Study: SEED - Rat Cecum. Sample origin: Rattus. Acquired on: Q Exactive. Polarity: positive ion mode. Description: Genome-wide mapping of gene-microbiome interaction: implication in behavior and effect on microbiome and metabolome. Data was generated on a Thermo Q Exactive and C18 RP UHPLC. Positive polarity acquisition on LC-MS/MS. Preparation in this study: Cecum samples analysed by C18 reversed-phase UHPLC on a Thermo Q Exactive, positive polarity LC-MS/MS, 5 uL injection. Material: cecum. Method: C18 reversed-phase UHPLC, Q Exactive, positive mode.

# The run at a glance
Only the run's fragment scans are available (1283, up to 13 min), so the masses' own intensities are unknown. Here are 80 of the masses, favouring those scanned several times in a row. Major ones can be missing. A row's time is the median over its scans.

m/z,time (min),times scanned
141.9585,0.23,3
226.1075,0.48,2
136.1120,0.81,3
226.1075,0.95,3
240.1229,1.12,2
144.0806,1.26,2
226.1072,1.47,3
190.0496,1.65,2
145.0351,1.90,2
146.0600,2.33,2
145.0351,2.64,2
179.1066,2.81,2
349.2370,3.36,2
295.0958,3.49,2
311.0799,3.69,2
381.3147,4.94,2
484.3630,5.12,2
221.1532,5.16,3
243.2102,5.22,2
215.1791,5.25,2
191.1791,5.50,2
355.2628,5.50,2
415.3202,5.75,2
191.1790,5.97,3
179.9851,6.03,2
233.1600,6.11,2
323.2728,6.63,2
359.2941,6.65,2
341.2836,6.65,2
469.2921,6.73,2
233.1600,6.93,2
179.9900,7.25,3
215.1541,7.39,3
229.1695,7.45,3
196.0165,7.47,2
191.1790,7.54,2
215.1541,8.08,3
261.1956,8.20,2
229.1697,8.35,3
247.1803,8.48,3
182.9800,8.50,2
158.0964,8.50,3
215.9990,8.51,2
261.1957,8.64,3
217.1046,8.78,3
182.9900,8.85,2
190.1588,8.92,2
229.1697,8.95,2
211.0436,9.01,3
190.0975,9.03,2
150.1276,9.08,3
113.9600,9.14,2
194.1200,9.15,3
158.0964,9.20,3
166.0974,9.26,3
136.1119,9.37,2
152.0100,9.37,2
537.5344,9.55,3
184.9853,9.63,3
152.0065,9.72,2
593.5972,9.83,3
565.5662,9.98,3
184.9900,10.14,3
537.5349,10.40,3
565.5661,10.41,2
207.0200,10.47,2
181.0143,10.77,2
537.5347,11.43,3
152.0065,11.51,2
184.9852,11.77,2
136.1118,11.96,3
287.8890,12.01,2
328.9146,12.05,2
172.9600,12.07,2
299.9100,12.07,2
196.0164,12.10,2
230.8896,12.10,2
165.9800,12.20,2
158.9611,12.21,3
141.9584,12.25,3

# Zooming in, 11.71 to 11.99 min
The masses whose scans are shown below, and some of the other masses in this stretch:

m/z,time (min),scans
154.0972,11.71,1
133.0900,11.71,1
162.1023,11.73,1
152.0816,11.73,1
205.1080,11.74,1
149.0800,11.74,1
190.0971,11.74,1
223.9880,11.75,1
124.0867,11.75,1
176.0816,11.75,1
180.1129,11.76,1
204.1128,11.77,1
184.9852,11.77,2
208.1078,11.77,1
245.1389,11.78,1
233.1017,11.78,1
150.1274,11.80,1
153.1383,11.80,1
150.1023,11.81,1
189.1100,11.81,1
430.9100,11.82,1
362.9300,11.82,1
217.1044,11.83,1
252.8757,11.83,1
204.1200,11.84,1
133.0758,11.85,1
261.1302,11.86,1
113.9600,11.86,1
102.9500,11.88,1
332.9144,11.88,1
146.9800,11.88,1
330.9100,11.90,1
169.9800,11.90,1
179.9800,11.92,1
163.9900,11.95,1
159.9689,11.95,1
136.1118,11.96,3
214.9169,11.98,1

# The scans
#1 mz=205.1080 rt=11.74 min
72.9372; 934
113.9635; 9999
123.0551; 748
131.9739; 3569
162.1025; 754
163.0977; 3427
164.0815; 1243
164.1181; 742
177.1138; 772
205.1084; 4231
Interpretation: The ion is C10H13N4O+. Another ion of the same compound would help confirm this. Much of the strong signal is not assigned to this ion.

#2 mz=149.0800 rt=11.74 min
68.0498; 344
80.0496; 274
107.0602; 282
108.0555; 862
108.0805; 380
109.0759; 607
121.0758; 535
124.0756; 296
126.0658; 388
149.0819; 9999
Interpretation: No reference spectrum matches. Formula: undetermined. Low-mass fragments fit 121.0758 C7H9N2+, 108.0555 C5H6N3+, 107.0602 C6H7N2+, 80.0496 C5H6N+, 68.0498 C4H6N+.

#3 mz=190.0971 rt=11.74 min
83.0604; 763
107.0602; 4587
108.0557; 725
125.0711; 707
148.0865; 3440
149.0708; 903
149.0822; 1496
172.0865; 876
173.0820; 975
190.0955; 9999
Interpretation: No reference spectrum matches. Formula: undetermined. Neutral losses: H2O to 172.0865, C2H2O to 148.0865. Low-mass fragments fit 172.0865 C10H10N3+, 149.0822 C7H9N4+, 148.0865 C8H10N3+, 125.0711 C6H9N2O+, 108.0557 C5H6N3+, 107.0602 C6H7N2+, 83.0604 C4H7N2+.

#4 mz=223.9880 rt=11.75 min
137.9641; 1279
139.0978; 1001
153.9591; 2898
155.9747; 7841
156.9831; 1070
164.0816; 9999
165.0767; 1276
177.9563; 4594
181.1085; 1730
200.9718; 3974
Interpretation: Reads as inorganic or metal-containing ion.

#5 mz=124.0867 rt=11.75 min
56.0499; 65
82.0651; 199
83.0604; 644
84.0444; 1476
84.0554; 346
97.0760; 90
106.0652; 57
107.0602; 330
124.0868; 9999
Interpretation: The ion is C6H10N3+. Class: Diazines.
Peaks:
124.0868 C6H10N3+ (precursor)
107.0602 C6H7N2+ loss of NH3
97.0760 C5H9N2+ loss of HCN
84.0554 C3H6N3+ loss of C3H4
83.0604 C4H7N2+ loss of C2H3N
82.0651 C5H8N+ loss of CH2N2
56.0499 C3H6N+ loss of C3H4N2

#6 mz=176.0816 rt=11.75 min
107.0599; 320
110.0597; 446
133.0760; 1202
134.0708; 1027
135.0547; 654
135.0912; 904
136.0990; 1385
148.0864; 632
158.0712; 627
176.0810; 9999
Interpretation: The ion is C9H10N3O+.
Peaks:
176.0810 C9H10N3O+ (precursor)
158.0712 C9H8N3+ loss of H2O
148.0864 C8H10N3+ loss of CO
135.0547 C7H7N2O+ loss of C2H3N
134.0708 C7H8N3+ loss of C2H2O
133.0760 C8H9N2+ loss of HNCO
110.0597 C6H8NO+ loss of C3H2N2
107.0599 C6H7N2+ loss of C3H3NO

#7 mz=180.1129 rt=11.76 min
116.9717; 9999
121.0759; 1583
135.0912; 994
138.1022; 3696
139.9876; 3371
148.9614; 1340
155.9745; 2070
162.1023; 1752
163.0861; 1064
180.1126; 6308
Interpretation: Tentative composition C9H14N3O+.

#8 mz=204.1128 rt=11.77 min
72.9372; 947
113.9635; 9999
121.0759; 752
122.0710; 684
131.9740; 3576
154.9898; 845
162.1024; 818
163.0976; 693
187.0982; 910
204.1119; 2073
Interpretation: Tentative composition C11H14N3O+. The call may need more than this one scan. Much of the strong signal is not assigned to this ion.

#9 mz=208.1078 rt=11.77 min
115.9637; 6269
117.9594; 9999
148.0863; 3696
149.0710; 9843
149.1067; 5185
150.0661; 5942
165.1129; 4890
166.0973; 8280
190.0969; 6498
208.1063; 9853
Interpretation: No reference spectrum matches. Formula: undetermined. Neutral losses: H2O to 190.0969, C2H2O to 166.0973, C2H4O2 to 148.0863. Low-mass fragments fit 166.0973 C8H12N3O+, 149.1067 C9H13N2+, 148.0863 C8H10N3+.

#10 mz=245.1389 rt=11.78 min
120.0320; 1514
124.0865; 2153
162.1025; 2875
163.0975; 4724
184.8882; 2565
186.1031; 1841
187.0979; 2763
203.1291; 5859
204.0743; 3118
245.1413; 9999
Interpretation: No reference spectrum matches. Formula: undetermined. Neutral losses: C2H2O to 203.1291. Low-mass fragments fit 163.0975 C8H11N4+, 162.1025 C9H12N3+, 124.0865 C6H10N3+.

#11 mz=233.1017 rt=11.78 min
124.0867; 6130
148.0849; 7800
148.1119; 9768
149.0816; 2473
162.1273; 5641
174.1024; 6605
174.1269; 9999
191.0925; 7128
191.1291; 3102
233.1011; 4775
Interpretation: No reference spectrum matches. Formula: undetermined. Low-mass fragments fit 174.1024 C10H12N3+, 162.1273 C11H16N+, 149.0816 C7H9N4+, 124.0867 C6H10N3+.

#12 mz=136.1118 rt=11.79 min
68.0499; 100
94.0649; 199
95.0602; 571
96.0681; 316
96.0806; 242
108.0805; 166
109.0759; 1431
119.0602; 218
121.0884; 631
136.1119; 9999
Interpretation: The ion is C9H14N+.

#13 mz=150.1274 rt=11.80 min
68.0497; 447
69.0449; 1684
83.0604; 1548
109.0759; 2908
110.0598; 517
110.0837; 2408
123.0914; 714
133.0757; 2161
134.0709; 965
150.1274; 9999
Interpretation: The ion is C10H16N+.

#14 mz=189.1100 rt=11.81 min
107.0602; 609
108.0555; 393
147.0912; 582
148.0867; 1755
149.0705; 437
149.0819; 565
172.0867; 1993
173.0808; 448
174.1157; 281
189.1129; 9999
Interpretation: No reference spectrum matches. Formula: undetermined. Low-mass fragments fit 108.0555 C5H6N3+, 107.0602 C6H7N2+.

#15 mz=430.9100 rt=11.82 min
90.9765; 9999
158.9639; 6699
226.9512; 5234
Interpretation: Reads as salt cluster ion.

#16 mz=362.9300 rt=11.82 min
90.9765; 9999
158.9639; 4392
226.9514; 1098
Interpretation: Reads as salt cluster ion.

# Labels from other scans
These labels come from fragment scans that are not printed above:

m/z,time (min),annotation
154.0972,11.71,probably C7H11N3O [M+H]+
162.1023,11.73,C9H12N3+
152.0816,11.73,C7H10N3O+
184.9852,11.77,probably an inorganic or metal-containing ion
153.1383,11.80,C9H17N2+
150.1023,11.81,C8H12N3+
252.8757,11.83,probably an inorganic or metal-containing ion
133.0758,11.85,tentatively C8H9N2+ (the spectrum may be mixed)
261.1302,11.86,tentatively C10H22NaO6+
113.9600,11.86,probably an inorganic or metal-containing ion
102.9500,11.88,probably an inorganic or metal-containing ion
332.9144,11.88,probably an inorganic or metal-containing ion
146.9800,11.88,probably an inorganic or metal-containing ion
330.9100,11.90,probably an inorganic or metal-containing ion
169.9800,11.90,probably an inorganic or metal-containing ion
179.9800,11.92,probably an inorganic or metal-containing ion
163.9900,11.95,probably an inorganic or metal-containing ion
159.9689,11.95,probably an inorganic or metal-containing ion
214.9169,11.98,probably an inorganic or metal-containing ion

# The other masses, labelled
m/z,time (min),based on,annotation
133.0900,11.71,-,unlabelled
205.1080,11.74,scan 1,probably C10H13N4O+ (the spectrum may be mixed)
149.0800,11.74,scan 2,unlabelled
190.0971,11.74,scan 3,unlabelled
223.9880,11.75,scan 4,probably an inorganic or metal-containing ion
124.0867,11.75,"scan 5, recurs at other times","C6H10N3+ (perhaps background, or a peak's tail)"
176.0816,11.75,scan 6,C9H10N3O+
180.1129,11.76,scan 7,tentatively C9H14N3O+
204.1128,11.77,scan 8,tentatively C11H14N3O+ (the spectrum may be mixed)
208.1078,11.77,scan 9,unlabelled
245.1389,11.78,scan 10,unlabelled
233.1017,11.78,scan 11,unlabelled
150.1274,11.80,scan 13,probably C10H16N+
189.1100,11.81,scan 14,unlabelled
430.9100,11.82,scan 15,probably a salt cluster ion
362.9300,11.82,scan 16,probably a salt cluster ion
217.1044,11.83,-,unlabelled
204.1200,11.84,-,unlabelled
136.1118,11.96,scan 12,probably C9H14N+